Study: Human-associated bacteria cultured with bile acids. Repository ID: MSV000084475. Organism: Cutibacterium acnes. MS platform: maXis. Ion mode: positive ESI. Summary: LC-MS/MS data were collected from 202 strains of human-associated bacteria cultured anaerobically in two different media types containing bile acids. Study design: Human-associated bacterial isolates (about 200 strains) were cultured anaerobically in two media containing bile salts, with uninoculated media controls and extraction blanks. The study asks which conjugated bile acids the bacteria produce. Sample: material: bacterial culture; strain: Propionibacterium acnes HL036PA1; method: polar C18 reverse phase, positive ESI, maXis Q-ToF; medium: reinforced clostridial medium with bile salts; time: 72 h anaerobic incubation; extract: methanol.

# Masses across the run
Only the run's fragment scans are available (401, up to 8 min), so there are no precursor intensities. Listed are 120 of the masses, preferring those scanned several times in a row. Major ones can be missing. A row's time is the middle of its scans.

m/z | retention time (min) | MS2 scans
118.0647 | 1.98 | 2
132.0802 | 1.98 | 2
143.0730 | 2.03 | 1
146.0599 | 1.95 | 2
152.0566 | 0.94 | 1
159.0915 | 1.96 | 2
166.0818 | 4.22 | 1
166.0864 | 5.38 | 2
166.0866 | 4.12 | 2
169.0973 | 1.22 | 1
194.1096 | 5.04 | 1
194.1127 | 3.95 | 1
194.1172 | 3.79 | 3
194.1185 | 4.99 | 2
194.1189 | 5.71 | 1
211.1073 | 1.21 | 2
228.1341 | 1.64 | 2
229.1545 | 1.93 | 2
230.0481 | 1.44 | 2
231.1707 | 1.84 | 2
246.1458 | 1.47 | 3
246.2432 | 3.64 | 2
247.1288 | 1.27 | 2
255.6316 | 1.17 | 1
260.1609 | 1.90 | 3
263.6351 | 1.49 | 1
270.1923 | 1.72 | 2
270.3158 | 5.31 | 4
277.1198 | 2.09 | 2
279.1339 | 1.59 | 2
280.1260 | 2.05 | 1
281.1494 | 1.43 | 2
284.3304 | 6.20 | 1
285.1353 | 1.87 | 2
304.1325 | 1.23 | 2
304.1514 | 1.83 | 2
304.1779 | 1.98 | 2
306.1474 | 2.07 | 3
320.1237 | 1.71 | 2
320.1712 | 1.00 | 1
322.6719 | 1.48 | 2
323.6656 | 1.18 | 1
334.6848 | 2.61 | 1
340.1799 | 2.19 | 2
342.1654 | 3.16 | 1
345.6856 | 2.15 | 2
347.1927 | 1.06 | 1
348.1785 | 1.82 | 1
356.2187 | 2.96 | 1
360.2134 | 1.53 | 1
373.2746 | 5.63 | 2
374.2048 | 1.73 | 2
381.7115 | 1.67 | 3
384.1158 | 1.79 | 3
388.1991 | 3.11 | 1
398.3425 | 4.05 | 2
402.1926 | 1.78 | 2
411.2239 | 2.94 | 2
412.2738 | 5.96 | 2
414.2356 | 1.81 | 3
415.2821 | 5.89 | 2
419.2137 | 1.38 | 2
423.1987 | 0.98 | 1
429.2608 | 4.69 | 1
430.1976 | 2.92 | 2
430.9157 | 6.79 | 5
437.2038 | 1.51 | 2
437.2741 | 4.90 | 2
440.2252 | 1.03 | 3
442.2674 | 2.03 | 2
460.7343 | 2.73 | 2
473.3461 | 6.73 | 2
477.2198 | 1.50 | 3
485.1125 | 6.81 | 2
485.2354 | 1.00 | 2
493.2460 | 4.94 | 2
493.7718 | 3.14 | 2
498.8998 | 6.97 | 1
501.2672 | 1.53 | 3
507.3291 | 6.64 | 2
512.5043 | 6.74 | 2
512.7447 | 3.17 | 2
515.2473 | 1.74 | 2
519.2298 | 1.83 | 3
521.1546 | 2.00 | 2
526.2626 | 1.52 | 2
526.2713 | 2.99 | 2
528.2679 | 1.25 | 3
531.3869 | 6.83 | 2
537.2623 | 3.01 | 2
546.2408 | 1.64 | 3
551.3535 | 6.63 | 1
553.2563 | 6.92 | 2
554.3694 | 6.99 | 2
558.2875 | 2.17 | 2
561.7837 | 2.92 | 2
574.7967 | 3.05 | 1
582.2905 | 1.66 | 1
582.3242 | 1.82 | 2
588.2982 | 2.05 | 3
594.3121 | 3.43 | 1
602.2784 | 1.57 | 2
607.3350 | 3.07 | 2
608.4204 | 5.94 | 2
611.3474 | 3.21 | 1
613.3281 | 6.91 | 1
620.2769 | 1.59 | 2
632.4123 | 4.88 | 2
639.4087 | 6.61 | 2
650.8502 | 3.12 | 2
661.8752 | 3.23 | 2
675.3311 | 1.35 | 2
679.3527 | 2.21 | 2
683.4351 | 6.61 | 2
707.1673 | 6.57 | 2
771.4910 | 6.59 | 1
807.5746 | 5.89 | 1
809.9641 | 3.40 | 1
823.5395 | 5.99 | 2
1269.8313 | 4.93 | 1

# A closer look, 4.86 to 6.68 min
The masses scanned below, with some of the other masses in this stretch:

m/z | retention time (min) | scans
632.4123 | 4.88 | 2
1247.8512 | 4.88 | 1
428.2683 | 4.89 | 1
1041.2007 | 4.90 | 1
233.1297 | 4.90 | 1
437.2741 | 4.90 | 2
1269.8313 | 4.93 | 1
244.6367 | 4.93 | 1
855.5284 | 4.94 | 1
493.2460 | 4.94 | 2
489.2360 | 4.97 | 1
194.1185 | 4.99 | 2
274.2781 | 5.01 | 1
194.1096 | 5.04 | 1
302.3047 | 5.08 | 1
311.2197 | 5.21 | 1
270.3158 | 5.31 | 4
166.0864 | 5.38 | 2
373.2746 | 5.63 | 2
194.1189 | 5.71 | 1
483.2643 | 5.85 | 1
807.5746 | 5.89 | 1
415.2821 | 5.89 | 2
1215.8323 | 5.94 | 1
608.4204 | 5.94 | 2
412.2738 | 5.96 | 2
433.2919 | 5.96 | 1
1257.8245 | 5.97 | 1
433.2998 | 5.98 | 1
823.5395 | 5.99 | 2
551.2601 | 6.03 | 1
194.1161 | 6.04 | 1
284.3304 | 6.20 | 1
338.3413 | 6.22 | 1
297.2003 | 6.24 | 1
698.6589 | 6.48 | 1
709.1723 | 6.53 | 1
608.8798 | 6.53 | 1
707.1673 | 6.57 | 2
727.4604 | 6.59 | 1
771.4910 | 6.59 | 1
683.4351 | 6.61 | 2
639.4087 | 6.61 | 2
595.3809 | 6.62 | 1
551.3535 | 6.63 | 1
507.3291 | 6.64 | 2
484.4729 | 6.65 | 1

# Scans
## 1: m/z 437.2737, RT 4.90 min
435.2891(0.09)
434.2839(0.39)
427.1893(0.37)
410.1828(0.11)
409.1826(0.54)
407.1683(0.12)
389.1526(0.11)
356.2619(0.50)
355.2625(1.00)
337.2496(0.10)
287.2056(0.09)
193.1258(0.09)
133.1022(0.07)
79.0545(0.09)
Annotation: Ion formula probably C25H41O4S+. This scan alone may not settle the call. Much of the strong signal is not assigned to this ion.

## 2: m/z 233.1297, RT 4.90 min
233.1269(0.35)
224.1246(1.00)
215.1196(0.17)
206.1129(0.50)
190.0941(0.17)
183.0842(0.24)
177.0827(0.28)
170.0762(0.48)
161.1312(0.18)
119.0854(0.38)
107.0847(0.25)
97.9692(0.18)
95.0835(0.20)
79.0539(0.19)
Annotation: Losses from the precursor: H2O to 215.1196. Small ions: 119.0854 C9H11+, 107.0847 C8H11+, 79.0539 C6H7+. Formula: undetermined. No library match.

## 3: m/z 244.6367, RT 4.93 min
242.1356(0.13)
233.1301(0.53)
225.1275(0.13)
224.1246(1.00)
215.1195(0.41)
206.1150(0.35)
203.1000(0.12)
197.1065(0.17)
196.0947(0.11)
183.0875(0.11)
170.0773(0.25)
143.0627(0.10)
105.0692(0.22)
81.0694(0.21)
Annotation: Formula: undetermined. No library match.

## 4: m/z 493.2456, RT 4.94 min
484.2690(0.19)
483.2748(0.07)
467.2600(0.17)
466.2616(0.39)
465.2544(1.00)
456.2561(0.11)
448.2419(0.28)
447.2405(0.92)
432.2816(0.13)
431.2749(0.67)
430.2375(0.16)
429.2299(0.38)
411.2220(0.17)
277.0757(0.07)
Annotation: Ion formula probably C27H33N4O5+. This scan alone may not settle the call.

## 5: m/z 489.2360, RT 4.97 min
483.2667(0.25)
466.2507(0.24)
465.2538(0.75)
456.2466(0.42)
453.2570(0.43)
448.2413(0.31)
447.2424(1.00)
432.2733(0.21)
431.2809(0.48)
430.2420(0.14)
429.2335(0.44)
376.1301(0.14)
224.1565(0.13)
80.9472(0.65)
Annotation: Formula: undetermined. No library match.

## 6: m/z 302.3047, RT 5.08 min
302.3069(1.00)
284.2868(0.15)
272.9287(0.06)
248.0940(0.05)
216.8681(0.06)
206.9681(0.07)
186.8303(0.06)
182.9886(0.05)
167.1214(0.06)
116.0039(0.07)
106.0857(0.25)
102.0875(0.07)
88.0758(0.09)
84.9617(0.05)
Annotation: The ion is C18H40NO2+.

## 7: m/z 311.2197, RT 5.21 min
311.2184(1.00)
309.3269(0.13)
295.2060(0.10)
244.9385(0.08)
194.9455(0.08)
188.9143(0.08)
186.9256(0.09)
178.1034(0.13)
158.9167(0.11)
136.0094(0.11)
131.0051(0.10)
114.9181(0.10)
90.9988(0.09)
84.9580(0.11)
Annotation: Ion formula probably C16H32NaO4+. Another ion of the same compound would help confirm this.

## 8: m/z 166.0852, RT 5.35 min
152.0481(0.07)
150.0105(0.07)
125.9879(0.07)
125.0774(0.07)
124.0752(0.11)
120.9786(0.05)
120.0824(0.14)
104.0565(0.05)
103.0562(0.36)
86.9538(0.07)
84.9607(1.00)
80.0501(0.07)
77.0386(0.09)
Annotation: Ion formula probably C9H12NO2+. This scan alone may not settle the call. Much of the strong signal is not assigned to this ion.

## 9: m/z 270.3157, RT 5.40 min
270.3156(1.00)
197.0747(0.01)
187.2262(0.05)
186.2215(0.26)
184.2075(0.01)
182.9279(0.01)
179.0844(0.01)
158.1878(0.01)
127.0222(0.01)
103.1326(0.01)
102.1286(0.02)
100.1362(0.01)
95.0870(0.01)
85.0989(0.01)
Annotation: The ion is C18H40N+. This scan alone may not settle the call. (p = 0.97).
Peak formulas, by exact mass:
- 270.3156 = C18H40N+ (precursor)
- 186.2215 = C12H28N+ loss of C6H12
- 102.1286 = C6H16N+

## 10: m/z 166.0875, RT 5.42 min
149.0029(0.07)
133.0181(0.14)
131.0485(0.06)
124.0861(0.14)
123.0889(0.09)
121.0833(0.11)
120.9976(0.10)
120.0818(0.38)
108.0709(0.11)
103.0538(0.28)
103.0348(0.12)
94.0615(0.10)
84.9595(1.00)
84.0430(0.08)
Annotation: Losses from the precursor: CH2O2 to 120.0818. Small ions: 103.0538 C8H7+. Formula: undetermined. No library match.

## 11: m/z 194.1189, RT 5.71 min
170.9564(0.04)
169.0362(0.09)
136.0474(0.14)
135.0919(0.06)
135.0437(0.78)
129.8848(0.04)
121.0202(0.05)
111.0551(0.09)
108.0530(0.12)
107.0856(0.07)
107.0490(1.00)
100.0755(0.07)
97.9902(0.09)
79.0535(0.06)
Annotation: Ion formula probably C11H16NO2+. (p = 0.79).
Peak formulas, by exact mass:
- 135.0437 = C8H7O2+ loss of C3H9N
- 107.0856 = C8H11+ loss of C3H5NO2
- 107.0490 = C7H7O+ loss of C4H9NO
- 100.0755 = C5H10NO+ loss of C6H6O
- 79.0535 = C6H7+

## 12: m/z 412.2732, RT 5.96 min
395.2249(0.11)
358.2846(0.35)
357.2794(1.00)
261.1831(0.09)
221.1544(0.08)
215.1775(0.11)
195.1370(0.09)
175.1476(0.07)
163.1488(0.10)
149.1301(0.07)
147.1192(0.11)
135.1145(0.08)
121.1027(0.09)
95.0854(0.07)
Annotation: Small ions: 163.1488 C12H19+, 95.0854 C7H11+. Formula: undetermined. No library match.

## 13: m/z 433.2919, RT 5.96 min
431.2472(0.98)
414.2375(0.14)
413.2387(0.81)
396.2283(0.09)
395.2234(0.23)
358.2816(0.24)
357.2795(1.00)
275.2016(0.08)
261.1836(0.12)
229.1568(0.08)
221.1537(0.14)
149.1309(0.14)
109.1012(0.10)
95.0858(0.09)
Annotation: The ion is C24H42NaO5+. Another ion of the same compound would help confirm this. Much of the strong signal is not assigned to this ion.

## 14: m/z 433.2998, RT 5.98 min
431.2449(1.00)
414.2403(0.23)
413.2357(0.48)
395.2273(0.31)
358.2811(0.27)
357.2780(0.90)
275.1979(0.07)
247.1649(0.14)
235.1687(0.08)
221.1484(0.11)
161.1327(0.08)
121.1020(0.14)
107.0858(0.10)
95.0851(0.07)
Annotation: Small ions: 161.1327 C12H17+, 121.1020 C9H13+, 107.0858 C8H11+, 95.0851 C7H11+. Formula: undetermined. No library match.

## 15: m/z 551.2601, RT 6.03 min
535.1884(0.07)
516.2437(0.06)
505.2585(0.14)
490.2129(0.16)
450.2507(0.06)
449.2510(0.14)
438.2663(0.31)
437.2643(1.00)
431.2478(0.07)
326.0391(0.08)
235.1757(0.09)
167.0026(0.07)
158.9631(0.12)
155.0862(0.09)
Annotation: Ion formula probably C30H40NaO8+. This scan alone may not settle the call. (p = 0.77).
Peak formulas, by exact mass:
- 505.2585 = C29H38NaO6+ loss of CH2O2
- 437.2643 = C26H38NaO4+
- 155.0862 = C12H11+

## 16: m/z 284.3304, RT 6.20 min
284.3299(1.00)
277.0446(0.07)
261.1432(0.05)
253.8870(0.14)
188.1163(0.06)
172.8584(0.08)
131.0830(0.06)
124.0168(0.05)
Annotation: Ion formula probably C19H42N+. This scan alone may not settle the call.

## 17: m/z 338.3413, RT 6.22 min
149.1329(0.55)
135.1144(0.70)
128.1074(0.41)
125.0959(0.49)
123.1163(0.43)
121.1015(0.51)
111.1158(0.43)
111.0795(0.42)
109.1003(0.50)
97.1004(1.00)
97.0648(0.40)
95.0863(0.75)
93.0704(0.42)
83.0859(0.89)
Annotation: Ion C22H44NO+, likely [M+H]+ of C22H43NO; structure open. (p = 0.93). Likely class: Fatty Acyls.
Peak formulas, by exact mass:
- 149.1329 = C11H17+
- 128.1074 = C7H14NO+
- 125.0959 = C8H13O+
- 123.1163 = C9H15+
- 121.1015 = C9H13+
- 111.0795 = C7H11O+
- 109.1003 = C8H13+
- 97.1004 = C7H13+
- 97.0648 = C6H9O+
- 95.0863 = C7H11+
- 93.0704 = C7H9+
- 83.0859 = C6H11+

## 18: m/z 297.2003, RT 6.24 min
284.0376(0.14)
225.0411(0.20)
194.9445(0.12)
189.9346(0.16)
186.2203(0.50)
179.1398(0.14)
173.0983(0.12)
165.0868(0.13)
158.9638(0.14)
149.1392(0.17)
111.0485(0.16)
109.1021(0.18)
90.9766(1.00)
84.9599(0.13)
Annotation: Small ions: 149.1392 C5H17N4O+, 109.1021 C8H13+. Formula: undetermined. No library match.

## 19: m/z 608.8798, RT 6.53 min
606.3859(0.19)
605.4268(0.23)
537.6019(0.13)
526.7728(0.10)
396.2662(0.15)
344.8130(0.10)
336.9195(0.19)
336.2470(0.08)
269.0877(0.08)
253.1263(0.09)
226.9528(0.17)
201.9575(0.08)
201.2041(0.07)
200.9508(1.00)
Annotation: Likely inorganic or metal-containing ion. This scan alone may not settle the call. (p = 0.77)

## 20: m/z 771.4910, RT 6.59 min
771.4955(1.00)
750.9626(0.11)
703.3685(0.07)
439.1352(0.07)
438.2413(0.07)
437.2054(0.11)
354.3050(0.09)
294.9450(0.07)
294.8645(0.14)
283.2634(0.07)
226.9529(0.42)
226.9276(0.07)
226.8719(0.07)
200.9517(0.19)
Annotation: Ion formula probably C40H72N2O10P+. This scan alone may not settle the call.

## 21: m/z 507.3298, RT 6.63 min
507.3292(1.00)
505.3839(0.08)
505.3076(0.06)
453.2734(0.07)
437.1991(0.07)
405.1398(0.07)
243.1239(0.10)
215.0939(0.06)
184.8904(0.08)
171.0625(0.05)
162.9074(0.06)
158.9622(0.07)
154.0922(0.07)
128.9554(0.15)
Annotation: Ion formula probably C29H47O7+. This scan alone may not settle the call.

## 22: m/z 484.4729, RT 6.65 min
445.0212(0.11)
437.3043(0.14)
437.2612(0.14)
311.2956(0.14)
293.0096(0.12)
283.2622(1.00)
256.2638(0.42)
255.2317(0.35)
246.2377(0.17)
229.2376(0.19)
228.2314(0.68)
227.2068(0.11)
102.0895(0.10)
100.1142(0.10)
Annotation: Ion formula probably C30H62NO3+. (p = 0.88).
Peak formulas, by exact mass:
- 311.2956 = C20H39O2+
- 283.2622 = C18H35O2+
- 256.2638 = C16H34NO+
- 255.2317 = C16H31O2+
- 228.2314 = C14H30NO+

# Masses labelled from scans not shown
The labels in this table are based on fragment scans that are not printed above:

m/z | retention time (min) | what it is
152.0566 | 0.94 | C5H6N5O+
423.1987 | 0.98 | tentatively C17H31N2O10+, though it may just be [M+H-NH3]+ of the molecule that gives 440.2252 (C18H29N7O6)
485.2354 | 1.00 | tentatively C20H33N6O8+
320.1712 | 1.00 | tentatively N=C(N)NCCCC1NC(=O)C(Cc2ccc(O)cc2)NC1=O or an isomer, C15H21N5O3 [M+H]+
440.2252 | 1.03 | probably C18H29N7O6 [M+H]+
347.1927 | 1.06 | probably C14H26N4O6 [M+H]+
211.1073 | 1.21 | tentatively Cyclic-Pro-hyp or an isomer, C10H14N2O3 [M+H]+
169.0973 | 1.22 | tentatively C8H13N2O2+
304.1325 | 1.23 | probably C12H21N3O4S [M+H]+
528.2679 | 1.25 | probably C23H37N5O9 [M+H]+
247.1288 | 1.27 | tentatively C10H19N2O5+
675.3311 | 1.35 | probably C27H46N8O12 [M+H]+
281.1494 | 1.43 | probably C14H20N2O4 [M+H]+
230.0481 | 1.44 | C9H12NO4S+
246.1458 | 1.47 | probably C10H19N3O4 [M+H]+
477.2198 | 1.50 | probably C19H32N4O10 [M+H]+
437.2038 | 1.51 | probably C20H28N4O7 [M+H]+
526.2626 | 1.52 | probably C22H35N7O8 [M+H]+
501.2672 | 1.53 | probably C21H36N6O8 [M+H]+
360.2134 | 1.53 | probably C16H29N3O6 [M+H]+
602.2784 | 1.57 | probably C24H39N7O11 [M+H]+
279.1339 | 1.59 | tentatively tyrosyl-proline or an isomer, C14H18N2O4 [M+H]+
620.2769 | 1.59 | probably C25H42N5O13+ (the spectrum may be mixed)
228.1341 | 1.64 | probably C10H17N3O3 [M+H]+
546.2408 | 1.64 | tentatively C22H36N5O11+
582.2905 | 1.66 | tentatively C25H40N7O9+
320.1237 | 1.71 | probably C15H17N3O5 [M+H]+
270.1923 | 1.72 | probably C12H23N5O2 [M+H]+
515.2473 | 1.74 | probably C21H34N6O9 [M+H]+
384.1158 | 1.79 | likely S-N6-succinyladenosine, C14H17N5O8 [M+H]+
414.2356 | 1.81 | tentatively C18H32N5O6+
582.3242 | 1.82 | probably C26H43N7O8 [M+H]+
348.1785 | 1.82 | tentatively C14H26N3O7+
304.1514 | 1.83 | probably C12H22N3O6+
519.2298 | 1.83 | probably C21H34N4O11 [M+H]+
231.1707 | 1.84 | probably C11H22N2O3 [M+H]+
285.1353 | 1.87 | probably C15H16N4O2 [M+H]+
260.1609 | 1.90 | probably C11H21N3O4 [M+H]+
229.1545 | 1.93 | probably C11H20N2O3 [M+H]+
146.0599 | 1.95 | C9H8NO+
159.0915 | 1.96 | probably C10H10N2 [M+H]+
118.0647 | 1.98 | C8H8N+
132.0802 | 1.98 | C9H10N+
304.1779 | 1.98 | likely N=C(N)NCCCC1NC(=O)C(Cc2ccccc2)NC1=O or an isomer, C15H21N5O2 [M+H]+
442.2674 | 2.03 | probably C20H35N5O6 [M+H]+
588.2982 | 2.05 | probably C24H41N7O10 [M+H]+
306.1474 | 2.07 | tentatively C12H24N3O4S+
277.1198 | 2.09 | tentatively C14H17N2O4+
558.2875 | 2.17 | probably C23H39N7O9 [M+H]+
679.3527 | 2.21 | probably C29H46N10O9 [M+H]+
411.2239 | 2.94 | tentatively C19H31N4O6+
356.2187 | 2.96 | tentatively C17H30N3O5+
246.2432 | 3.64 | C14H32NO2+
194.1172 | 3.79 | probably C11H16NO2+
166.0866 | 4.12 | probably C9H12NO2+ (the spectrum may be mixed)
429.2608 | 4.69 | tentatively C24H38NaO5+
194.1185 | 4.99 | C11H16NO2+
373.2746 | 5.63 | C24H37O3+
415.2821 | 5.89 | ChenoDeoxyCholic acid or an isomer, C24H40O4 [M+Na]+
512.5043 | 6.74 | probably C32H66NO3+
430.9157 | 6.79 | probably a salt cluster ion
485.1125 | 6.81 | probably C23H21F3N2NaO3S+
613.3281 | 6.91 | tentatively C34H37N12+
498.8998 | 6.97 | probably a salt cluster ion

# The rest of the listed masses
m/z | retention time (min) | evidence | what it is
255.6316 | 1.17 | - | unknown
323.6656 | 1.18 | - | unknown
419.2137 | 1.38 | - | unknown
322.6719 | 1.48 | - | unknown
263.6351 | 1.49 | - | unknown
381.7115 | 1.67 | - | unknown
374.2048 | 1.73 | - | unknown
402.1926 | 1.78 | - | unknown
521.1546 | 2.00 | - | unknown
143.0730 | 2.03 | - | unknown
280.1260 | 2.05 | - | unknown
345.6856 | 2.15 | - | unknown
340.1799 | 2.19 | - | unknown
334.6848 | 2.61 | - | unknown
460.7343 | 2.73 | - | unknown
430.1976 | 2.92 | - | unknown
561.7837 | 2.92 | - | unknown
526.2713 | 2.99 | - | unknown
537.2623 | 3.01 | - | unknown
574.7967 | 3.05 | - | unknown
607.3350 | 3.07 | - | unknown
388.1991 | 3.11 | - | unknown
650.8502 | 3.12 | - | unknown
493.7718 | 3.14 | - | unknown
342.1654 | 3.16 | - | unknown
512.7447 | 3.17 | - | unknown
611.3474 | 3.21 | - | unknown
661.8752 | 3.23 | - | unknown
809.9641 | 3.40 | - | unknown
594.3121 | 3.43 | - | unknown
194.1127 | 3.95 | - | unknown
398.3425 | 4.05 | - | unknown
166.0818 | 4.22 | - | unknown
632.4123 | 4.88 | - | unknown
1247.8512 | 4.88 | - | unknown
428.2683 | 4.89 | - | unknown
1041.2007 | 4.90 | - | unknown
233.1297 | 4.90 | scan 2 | unknown
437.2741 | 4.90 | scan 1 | tentatively C25H41O4S+ (the spectrum may be mixed)
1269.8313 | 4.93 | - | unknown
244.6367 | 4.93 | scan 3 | unknown
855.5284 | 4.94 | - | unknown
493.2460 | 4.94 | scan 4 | tentatively C27H33N4O5+
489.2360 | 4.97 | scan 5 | unknown
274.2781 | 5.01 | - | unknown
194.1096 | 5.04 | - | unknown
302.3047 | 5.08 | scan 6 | probably C18H40NO2+
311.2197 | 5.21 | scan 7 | tentatively C16H32NaO4+
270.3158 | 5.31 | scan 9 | probably C18H40N+
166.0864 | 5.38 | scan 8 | tentatively C9H12NO2+ (the spectrum may be mixed)
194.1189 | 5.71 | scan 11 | tentatively C11H16NO2+
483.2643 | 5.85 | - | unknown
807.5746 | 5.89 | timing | probably [2M+Na]+ of the molecule that gives 415.2821 (ChenoDeoxyCholic acid or an isomer)
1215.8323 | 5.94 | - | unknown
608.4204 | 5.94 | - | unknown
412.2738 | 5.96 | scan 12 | unknown
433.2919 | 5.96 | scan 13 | probably C24H42NaO5+ (the spectrum may be mixed)
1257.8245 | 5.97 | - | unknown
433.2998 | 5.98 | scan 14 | unknown
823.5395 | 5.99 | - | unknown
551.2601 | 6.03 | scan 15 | tentatively C30H40NaO8+
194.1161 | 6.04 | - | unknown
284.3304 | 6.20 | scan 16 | tentatively C19H42N+
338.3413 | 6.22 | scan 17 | probably C22H43NO [M+H]+
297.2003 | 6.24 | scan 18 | unknown
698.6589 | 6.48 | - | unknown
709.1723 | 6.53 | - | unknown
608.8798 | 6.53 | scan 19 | probably an inorganic or metal-containing ion
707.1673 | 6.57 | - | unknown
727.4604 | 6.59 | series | probably a PEG-type polymer or detergent, one of a series with steps of C2H4O
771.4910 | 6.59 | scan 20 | tentatively C40H72N2O10P+
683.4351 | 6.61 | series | probably a PEG-type polymer or detergent, one of a series with steps of C2H4O
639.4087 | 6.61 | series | probably a PEG-type polymer or detergent, one of a series with steps of C2H4O
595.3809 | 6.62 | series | probably a PEG-type polymer or detergent, one of a series with steps of C2H4O
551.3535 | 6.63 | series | probably a PEG-type polymer or detergent, one of a series with steps of C2H4O
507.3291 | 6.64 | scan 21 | tentatively C29H47O7+, in a PEG-type series, so probably a contaminant
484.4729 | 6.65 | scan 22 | tentatively C30H62NO3+
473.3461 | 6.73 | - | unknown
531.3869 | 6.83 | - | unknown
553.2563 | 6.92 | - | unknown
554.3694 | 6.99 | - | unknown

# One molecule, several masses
- At 5.89 min, 2 masses probably come from one molecule, ChenoDeoxyCholic acid or an isomer (C24H40O4): 415.2821 [M+Na]+ and 807.5746 [2M+Na]+.